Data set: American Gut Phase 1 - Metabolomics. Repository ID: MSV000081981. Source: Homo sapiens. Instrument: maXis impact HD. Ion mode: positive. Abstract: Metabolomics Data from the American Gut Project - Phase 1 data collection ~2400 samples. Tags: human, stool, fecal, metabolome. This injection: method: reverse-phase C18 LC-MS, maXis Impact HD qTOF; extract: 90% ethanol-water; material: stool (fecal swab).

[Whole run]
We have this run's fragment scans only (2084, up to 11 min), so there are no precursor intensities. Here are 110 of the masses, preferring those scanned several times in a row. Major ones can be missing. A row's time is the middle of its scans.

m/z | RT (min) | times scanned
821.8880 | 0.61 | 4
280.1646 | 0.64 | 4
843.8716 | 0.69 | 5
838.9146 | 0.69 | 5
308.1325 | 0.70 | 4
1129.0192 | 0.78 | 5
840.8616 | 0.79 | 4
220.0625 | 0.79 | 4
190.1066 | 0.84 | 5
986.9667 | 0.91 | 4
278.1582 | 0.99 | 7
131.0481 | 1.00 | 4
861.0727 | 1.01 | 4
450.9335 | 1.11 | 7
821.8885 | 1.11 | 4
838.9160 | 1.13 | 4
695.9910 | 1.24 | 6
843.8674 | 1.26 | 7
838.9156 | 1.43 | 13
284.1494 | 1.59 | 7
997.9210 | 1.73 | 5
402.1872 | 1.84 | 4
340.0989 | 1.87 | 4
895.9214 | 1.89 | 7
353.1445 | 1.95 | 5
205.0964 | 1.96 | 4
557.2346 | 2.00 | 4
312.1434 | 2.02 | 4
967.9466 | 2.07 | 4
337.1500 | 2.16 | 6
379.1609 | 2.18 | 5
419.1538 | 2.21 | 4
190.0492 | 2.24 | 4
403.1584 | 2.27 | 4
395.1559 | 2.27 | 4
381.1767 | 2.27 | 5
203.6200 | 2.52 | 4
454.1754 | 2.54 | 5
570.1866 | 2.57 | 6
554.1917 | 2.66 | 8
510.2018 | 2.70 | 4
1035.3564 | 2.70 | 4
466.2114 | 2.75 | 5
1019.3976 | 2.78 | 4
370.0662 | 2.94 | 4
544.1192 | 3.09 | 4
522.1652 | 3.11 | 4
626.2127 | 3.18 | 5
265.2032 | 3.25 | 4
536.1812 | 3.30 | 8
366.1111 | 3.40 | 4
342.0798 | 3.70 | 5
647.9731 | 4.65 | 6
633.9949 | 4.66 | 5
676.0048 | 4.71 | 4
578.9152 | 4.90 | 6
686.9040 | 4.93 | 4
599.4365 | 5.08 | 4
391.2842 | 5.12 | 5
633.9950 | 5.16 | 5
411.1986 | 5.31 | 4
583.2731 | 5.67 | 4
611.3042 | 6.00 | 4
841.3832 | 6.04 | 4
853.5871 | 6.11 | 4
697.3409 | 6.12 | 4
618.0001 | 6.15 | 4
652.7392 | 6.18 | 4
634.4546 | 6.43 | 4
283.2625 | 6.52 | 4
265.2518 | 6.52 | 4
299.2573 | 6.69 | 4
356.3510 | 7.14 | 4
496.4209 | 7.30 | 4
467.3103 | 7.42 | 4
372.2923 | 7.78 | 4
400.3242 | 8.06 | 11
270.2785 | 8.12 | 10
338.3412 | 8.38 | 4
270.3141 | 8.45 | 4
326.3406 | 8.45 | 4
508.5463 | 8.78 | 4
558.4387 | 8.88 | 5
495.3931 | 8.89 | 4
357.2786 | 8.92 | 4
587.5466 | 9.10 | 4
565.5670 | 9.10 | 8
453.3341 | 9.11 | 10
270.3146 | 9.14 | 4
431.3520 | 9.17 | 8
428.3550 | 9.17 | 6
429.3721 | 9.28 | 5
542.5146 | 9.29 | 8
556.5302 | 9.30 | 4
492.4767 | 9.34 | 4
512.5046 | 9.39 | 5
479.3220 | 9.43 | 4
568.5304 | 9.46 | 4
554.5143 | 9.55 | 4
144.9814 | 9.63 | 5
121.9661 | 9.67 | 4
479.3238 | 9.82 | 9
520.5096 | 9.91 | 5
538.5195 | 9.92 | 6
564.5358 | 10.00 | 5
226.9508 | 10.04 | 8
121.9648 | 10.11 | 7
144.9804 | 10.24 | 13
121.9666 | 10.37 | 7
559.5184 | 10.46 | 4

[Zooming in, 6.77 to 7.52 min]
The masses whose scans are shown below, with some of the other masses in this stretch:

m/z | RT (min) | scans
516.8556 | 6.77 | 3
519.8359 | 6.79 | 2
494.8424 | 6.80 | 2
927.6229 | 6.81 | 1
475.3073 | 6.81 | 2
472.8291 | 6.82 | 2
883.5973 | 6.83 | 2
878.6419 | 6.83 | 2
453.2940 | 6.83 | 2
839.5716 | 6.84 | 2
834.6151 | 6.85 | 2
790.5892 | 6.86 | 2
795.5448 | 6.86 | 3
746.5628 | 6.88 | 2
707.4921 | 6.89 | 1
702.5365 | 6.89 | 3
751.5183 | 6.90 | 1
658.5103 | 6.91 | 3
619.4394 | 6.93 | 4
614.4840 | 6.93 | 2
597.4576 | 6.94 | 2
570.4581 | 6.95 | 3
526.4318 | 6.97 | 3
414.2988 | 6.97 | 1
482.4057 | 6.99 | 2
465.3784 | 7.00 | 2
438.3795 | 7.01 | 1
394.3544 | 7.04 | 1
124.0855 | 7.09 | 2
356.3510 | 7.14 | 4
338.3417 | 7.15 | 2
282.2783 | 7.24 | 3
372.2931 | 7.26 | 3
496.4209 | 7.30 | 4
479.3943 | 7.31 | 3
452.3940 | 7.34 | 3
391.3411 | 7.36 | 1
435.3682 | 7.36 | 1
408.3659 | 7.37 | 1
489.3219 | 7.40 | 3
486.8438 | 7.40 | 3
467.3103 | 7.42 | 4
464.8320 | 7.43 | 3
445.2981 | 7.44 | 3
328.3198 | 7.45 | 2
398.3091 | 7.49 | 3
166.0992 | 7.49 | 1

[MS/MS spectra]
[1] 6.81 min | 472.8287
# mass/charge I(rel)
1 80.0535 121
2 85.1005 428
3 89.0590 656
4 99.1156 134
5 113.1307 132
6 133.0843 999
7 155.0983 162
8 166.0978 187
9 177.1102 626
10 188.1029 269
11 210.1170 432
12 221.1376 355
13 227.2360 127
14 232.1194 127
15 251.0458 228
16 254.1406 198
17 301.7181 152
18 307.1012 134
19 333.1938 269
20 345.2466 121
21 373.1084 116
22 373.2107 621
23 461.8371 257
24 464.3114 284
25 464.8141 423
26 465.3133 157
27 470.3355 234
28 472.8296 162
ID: Fragments with one fitting formula: 99.1156 C7H15+, 89.0590 C4H9O2+, 85.1005 C6H13+. Commonly read as 89.0590 (polyethylene glycol unit), though other structures fit.

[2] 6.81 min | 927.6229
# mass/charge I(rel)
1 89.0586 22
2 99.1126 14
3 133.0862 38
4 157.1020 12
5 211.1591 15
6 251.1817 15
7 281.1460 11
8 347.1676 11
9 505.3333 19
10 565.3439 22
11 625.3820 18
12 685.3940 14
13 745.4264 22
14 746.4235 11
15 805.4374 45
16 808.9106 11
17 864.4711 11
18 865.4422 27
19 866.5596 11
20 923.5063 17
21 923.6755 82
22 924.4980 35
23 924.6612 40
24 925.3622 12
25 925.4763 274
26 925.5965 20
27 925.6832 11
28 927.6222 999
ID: Fragments with one fitting formula: 133.0862 C6H13O3+, 89.0586 C4H9O2+.

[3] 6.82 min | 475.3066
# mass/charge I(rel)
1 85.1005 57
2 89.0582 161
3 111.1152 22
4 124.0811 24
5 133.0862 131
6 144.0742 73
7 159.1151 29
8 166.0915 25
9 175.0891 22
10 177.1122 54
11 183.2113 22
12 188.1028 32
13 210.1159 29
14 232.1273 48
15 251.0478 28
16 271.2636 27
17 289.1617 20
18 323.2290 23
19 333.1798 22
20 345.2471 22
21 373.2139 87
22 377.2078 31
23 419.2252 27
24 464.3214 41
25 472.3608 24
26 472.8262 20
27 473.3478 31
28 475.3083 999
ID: Fragments with one fitting formula: 133.0862 C6H13O3+, 89.0582 C4H9O2+, 85.1005 C6H13+. Commonly read as 133.0862 (polyethylene glycol unit), 89.0582 (polyethylene glycol unit), though other structures fit.

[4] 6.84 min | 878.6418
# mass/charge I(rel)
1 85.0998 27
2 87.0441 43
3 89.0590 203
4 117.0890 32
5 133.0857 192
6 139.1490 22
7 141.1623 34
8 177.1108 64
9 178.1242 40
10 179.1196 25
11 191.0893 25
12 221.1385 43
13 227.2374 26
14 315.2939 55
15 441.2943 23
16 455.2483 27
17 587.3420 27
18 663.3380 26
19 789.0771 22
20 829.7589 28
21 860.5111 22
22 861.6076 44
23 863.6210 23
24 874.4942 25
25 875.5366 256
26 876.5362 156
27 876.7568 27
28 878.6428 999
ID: Tentative composition C43H92NO16+. (p = 0.56).
Peak formulas, by exact mass:
- 878.6428: C43H92NO16+ (precursor)
- 861.6076: C43H89O16+ (loss of NH3)
- 455.2483: C20H39O11+
- 221.1385: C10H21O5+
- 191.0893: C8H15O5+
- 141.1623: C10H21+
- 133.0857: C6H13O3+
- 89.0590: C4H9O2+
- 87.0441: C4H7O2+
- 85.0998: C6H13+
Possible structures for C43H88O16 [M+NH4]+ (probability):
- 0.16 CCCCCCCCCCCCCOCCOCCOCCOCCOCCOCCOCCOCCOCCOCCOCCOCCOCCOCCOCCO
- 0.84 not listed

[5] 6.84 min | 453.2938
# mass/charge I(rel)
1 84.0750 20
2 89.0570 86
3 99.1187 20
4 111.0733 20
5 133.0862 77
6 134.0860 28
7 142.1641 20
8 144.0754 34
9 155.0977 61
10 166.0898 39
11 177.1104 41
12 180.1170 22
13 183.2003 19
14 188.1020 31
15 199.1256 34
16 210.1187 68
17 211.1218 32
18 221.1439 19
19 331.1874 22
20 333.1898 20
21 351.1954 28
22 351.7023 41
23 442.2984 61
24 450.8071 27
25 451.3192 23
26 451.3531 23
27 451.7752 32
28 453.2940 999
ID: Fragments with one fitting formula: 144.0754 C5H10N3O2+, 133.0862 C6H13O3+. Commonly read as 133.0862 (polyethylene glycol unit), though other structures fit.

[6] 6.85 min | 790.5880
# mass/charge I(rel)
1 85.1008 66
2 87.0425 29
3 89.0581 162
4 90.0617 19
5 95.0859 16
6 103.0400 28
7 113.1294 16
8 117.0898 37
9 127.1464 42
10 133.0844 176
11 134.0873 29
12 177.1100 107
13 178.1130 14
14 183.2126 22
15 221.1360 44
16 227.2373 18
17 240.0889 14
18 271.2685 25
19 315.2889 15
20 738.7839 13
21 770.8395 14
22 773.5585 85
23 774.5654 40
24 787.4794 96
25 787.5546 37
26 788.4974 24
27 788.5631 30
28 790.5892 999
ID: Tentative composition C39H84NO14+.

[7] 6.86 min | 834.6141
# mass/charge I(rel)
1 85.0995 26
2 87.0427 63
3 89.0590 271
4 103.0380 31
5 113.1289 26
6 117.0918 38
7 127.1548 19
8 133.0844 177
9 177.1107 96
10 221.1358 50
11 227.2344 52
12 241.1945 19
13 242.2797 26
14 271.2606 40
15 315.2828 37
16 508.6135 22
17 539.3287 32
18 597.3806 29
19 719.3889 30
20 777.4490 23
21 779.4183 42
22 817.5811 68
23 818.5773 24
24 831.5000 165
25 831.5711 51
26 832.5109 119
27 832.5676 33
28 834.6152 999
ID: Tentative composition C41H88NO15+. (p = 0.67).
Peak formulas, by exact mass:
- 834.6152: C41H88NO15+ (precursor)
- 818.5773: C40H84NO15+ (loss of CH4)
- 817.5811: C41H85O15+ (loss of NH3)
- 271.2606: C17H35O2+
- 241.1945: C18H25+
- 227.2344: C15H31O+
- 221.1358: C10H21O5+
- 133.0844: C6H13O3+
- 103.0380: C4H7O3+
- 89.0590: C4H9O2+
- 87.0427: C4H7O2+
Possible structures for C41H84O15 [M+NH4]+ (probability):
- 0.32 CCCCCCCCCCCCCOCCOCCOCCOCCOCCOCCOCCOCCOCCOCCOCCOCCOCCOCCO
- 0.68 not listed

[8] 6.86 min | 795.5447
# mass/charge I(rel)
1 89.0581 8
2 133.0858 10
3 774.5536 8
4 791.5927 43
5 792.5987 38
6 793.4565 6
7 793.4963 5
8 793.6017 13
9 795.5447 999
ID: Tentative composition C39H80NaO14+. Another ion of the same compound would help confirm this.

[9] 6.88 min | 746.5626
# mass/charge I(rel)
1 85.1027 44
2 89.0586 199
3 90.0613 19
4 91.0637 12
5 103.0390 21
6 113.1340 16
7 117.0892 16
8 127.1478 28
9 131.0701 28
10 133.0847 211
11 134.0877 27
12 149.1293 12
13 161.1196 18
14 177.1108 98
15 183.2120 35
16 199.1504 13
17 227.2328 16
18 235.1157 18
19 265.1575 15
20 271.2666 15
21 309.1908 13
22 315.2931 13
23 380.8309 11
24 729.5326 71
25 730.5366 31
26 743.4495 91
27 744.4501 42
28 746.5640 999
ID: C37H80NO13+; most likely C37H76O13 as [M+NH4]+. No structure assigned. (p = 0.74).
Peak formulas, by exact mass:
- 746.5640: C37H80NO13+ (precursor)
- 729.5326: C37H77O13+ (loss of NH3)
- 309.1908: C14H29O7+
- 265.1575: C19H21O+
- 235.1157: C10H19O6+
- 133.0847: C6H13O3+
- 131.0701: C6H11O3+
- 127.1478: C9H19+
- 103.0390: C4H7O3+
- 89.0586: C4H9O2+
Possible structures for C37H76O13 [M+NH4]+ (probability):
- 0.30 CCCCCCCCCCCCCOCCOCCOCCOCCOCCOCCOCCOCCOCCOCCOCCOCCO
- 0.08 CC(C)CCCCCCCCCCOCCOCCOCCOCCOCCOCCOCCOCCOCCOCCOCCOCCO
- 0.62 not listed

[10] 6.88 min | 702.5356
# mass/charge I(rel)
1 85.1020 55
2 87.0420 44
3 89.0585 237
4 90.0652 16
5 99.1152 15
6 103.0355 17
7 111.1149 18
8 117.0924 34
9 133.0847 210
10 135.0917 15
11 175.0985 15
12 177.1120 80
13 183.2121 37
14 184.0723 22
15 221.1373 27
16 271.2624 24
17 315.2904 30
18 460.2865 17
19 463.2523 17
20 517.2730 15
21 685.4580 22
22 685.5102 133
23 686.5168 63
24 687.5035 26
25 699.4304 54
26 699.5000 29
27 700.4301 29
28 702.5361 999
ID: [M+NH4]+ of C35H72O12; a weak lead is CCCCCCCCCCCCCOCCOCCOCCOCCOCCOCCOCCOCCOCCOCCOCCO or something close to it. (p = 0.51). Likely class: Organooxygen compounds.
Peak formulas, by exact mass:
- 702.5361: C35H76NO12+ (precursor)
- 685.5102: C35H73O12+ (loss of NH3)
- 315.2904: C22H37N+•
- 271.2624: C17H35O2+
- 221.1373: C10H21O5+
- 133.0847: C6H13O3+
- 89.0585: C4H9O2+
Possible structures for C35H72O12 [M+NH4]+ (probability):
- 0.41 CCCCCCCCCCCCCOCCOCCOCCOCCOCCOCCOCCOCCOCCOCCOCCO
- 0.07 CC(C)CCCCCCCCCCOCCOCCOCCOCCOCCOCCOCCOCCOCCOCCOCCO
- 0.52 not listed

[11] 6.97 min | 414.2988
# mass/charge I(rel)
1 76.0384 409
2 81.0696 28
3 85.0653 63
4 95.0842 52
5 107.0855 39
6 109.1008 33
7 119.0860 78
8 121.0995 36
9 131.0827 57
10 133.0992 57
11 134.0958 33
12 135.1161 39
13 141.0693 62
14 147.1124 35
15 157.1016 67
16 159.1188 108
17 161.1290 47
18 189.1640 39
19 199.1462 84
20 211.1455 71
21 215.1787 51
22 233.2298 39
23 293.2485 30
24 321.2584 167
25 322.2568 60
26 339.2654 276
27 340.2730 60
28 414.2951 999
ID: Ion formula C26H40NO3+; adduct and structure open. (p = 1.00). Likely class: Steroids and steroid derivatives.
Peak formulas, by exact mass:
- 414.2951: C26H40NO3+ (precursor)
- 340.2730: C24H36O+•
- 339.2654: C24H35O+ (loss of C2H5NO2)
- 215.1787: C16H23+ (loss of C10H17NO3)
- 199.1462: C15H19+
- 141.0693: C11H9+
- 135.1161: C10H15+
- 134.0958: C9H12N+
- 121.0995: C9H13+
- 109.1008: C8H13+
- 107.0855: C8H11+
- 95.0842: C7H11+
- 85.0653: C5H9O+
- 81.0696: C6H9+
- 76.0384: C2H6NO2+
Possible structures (probability):
- 0.17 CC(CCC(=O)NCC(=O)O)C1CCC2C3CC=C4CC(O)CCC4(C)C3CCC12C as [M+H-H2O]+
- 0.09 Glycohyodeoxycholic acid, CC(CCC(=O)NCC(=O)O)C1CCC2C3CC(O)C4CC(O)CCC4(C)C3CCC12C as [M+H-2H2O]+
- 0.06 Glycoursodeoxycholic acid, CC(CCC(=O)NCC(=O)O)C1CCC2C3C(O)CC4CC(O)CCC4(C)C3CCC12C as [M+H-2H2O]+
- 0.04 glycodeoxycholic acid, CC(CCC(=O)NCC(=O)O)C1CCC2C3CCC4CC(O)CCC4(C)C3CC(O)C12C as [M+H-2H2O]+
- 0.64 not listed

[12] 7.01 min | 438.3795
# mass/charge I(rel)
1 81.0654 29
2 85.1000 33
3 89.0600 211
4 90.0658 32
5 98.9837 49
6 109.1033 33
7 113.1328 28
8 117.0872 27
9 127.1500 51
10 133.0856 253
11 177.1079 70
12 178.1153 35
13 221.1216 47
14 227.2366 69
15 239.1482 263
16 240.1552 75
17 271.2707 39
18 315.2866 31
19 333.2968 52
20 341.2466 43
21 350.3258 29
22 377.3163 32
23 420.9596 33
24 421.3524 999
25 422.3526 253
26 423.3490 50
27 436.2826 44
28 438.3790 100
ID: C23H52NO6+; most likely C23H48O6 as [M+NH4]+. No structure assigned. (p = 0.94).
Peak formulas, by exact mass:
- 438.3790: C23H52NO6+ (precursor)
- 421.3524: C23H49O6+ (loss of NH3)
- 333.2968: C19H41O4+ (loss of C4H11NO2)
- 239.1482: C10H23O6+ (loss of C13H29N)
- 227.2366: C15H31O+
Possible structures for C23H48O6 [M+NH4]+ (probability):
- 0.37 2-[2-[2-[2-(2-tridecoxyethoxy)ethoxy]ethoxy]ethoxy]ethanol, CCCCCCCCCCCCCOCCOCCOCCOCCOCCO
- 0.03 CCCCCCCCCCC(C)COCCOCCOCCOCCOCCO (in silico)
- 0.60 not listed

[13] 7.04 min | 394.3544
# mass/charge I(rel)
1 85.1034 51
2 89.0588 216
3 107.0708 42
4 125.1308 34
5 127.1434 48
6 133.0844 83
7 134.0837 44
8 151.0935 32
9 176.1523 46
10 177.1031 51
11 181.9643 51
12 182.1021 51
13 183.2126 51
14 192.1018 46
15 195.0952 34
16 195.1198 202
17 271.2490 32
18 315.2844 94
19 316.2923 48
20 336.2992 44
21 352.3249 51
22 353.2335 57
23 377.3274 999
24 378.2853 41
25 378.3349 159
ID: Ion formula C21H48NO5+; adduct and structure open. This scan alone may not settle the call.

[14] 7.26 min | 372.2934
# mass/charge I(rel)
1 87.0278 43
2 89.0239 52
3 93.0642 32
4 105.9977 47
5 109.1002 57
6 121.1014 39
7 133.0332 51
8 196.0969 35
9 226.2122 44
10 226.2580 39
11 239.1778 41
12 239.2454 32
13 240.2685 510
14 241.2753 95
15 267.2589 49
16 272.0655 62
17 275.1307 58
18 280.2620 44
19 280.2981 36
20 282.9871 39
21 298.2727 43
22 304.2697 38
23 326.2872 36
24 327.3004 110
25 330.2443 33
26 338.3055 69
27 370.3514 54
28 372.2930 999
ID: Ranked ion formulas (unconfirmed): C21H42NO2S+ 0.55. Top candidate: [M+H]+ of C21H41NO2S. If C21H42NO2S+: assigned product ions: 338.3055 C21H40NO2+, 330.2443 C18H36NO2S+, 326.2872 C20H40NS+, 298.2727 C18H36NO2+, 280.2981 C19H38N+, 280.2620 C18H34NO+, 240.2685 C16H34N+, 121.1014 C9H13+, 109.1002 C8H13+. Neutral losses: H2S to 338.3055.

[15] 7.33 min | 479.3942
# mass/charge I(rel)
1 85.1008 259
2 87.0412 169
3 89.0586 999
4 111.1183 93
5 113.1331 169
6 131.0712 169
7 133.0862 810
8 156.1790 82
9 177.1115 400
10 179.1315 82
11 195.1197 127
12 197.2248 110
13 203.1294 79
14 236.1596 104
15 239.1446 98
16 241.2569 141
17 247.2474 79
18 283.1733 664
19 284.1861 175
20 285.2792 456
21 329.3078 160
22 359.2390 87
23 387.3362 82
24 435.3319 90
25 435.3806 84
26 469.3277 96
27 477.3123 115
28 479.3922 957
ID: C26H55O7+; most likely C26H54O7 as [M+H]+. No structure assigned. (p = 0.93). Likely class: Organooxygen compounds.
Peak formulas, by exact mass:
- 479.3922: C26H55O7+ (precursor)
- 435.3319: C23H47O7+ (loss of C3H8)
- 283.1733: C12H27O7+ (loss of C14H28)
- 197.2248: C14H29+
- 85.1008: C6H13+
Possible structures for C26H54O7 [M+H]+ (probability):
- 0.47 3,6,9,12,15,18-Hexaoxadotriacontan-1-ol, CCCCCCCCCCCCCCOCCOCCOCCOCCOCCOCCO
- 0.53 not listed

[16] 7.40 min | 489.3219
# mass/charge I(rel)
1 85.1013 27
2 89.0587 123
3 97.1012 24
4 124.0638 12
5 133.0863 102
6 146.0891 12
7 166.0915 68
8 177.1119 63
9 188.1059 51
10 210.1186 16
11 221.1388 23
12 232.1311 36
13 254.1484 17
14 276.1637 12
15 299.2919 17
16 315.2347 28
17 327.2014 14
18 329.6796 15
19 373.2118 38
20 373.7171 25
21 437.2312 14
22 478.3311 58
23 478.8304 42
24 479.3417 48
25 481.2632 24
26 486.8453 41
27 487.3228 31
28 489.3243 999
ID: Fragments with one fitting formula: 97.1012 C7H13+, 89.0587 C4H9O2+, 85.1013 C6H13+. Commonly read as 89.0587 (polyethylene glycol unit), though other structures fit.

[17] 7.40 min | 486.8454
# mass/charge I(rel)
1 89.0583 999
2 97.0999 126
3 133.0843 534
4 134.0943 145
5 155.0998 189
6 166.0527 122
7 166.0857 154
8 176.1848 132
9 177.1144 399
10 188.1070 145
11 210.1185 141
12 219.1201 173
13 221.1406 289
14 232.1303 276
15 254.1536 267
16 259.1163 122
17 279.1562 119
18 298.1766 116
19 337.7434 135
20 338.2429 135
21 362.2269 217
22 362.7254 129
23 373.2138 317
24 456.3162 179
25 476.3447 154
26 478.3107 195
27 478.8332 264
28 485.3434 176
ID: Fragments with one fitting formula: 97.0999 C7H13+, 89.0583 C4H9O2+. Commonly read as 89.0583 (polyethylene glycol unit), though other structures fit.

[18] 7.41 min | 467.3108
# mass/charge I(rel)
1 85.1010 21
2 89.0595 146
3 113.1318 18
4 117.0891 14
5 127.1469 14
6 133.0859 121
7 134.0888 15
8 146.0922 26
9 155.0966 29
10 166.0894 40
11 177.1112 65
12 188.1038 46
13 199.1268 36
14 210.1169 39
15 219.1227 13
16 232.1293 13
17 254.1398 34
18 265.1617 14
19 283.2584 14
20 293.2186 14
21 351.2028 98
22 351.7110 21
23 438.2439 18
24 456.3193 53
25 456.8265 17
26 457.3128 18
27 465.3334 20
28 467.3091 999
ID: Fragments with one fitting formula: 133.0859 C6H13O3+, 127.1469 C9H19+, 113.1318 C8H17+, 89.0595 C4H9O2+, 85.1010 C6H13+. Commonly read as 133.0859 (polyethylene glycol unit), 89.0595 (polyethylene glycol unit), though other structures fit.

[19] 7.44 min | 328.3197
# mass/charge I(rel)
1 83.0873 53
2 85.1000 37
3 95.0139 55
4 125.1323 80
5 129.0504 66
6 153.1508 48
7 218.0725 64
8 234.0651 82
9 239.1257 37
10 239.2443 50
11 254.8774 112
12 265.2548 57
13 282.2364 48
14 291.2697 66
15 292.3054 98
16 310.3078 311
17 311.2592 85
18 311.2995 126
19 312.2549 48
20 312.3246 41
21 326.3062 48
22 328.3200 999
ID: Ion formula C20H42NO2+; adduct and structure open.

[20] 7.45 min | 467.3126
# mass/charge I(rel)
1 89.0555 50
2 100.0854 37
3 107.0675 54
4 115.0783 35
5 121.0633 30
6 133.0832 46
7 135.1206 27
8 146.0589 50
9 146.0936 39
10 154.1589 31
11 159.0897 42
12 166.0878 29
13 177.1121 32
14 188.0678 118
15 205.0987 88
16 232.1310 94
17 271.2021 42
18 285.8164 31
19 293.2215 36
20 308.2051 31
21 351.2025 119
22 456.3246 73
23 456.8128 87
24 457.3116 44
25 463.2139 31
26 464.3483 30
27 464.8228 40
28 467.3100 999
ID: Fragments with one fitting formula: 154.1589 C10H20N+, 100.0854 C4H10N3+.

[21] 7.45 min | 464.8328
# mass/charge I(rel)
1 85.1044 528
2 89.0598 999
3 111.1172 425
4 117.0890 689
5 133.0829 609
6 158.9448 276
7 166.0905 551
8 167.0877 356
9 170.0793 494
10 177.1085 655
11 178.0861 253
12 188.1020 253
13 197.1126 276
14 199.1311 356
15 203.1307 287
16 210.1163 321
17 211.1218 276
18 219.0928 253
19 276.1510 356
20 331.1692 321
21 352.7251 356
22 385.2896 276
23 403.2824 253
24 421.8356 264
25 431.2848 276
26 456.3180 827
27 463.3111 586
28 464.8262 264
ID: Fragments with one fitting formula: 111.1172 C8H15+, 89.0598 C4H9O2+. Commonly read as 89.0598 (polyethylene glycol unit), though other structures fit.

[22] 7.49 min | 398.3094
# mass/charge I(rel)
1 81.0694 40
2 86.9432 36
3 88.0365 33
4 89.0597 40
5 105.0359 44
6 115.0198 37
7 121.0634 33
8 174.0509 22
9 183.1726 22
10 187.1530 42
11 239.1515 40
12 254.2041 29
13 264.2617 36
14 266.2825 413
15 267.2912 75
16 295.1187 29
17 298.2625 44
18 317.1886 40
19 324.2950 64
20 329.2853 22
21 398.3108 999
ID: Fragments with one fitting formula: 89.0597 C4H9O2+, 81.0694 C6H9+.

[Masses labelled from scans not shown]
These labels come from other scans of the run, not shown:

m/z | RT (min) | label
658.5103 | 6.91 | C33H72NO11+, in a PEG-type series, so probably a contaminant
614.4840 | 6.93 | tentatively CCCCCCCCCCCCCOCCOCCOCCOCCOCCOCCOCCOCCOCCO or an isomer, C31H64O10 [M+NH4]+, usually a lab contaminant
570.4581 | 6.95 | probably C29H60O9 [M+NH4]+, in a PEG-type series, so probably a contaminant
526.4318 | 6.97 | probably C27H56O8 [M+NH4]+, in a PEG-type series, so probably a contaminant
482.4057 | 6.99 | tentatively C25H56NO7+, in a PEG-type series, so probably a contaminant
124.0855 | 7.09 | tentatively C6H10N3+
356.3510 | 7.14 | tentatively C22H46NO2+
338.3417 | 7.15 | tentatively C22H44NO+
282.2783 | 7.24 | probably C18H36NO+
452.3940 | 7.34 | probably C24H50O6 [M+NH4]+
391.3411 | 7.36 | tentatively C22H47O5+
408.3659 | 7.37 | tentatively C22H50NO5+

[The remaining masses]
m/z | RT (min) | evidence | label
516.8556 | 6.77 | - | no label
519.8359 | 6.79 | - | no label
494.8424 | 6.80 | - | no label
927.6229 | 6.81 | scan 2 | no label
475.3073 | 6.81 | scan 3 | no label
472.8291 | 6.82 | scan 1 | no label
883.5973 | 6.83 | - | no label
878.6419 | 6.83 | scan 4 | tentatively C43H92NO16+, in a PEG-type series, so probably a contaminant
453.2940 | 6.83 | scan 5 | no label
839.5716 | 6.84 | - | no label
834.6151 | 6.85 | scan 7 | tentatively C41H88NO15+, in a PEG-type series, so probably a contaminant
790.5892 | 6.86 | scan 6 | tentatively C39H84NO14+, in a PEG-type series, so probably a contaminant
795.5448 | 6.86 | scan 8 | tentatively C39H80NaO14+
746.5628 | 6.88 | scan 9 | probably C37H76O13 [M+NH4]+, in a PEG-type series, so probably a contaminant
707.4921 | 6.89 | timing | probably [M+Na]+ of the molecule that gives 702.5365 (C35H72O12), usually a lab contaminant
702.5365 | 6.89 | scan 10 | tentatively CCCCCCCCCCCCCOCCOCCOCCOCCOCCOCCOCCOCCOCCOCCOCCO or an isomer, C35H72O12 [M+NH4]+, usually a lab contaminant
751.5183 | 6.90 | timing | probably [M+Na]+ of the molecule that gives 746.5628 (C37H76O13), in a PEG-type series, so probably a contaminant
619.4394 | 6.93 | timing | probably [M+Na]+ of the molecule that gives 614.4840 (tentatively CCCCCCCCCCCCCOCCOCCOCCOCCOCCOCCOCCOCCOCCO or an isomer), usually a lab contaminant
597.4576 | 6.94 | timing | probably [M+H]+ of the molecule that gives 614.4840 (tentatively CCCCCCCCCCCCCOCCOCCOCCOCCOCCOCCOCCOCCOCCO or an isomer), usually a lab contaminant
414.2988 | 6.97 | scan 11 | C26H40NO3+
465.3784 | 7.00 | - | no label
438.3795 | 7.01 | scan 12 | probably C23H48O6 [M+NH4]+, in a PEG-type series, so probably a contaminant
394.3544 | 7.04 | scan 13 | probably C21H48NO5+, in a PEG-type series, so probably a contaminant
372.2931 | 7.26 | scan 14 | no label
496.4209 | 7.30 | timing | probably [M+NH4]+ of the molecule that gives 479.3943 (C26H54O7)
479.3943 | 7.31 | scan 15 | probably C26H54O7 [M+H]+
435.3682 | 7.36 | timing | probably [M+H]+ of the molecule that gives 452.3940 (C24H50O6)
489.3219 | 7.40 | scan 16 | no label
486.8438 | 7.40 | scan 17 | no label
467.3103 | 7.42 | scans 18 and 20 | no label
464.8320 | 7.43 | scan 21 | no label
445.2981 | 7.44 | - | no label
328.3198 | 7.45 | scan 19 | probably C20H42NO2+
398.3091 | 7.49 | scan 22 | no label
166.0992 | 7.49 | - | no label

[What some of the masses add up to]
- At 6.88 min, 2 masses probably come from one molecule, C37H76O13, in a PEG-type series, so probably a contaminant: 746.5628 [M+NH4]+ and 751.5183 [M+Na]+.
- At 6.89 min, 2 masses probably come from one molecule, tentatively CCCCCCCCCCCCCOCCOCCOCCOCCOCCOCCOCCOCCOCCOCCOCCO or an isomer (C35H72O12), usually a lab contaminant: 702.5365 [M+NH4]+ and 707.4921 [M+Na]+.
- At 6.93 min, 3 masses probably come from one molecule, tentatively CCCCCCCCCCCCCOCCOCCOCCOCCOCCOCCOCCOCCOCCO or an isomer (C31H64O10), usually a lab contaminant: 614.4840 [M+NH4]+, 597.4576 [M+H]+ and 619.4394 [M+Na]+.
- At 7.31 min, 2 masses probably come from one molecule, C26H54O7: 479.3943 [M+H]+ and 496.4209 [M+NH4]+.
- At 7.34 min, 2 masses probably come from one molecule, C24H50O6: 452.3940 [M+NH4]+ and 435.3682 [M+H]+.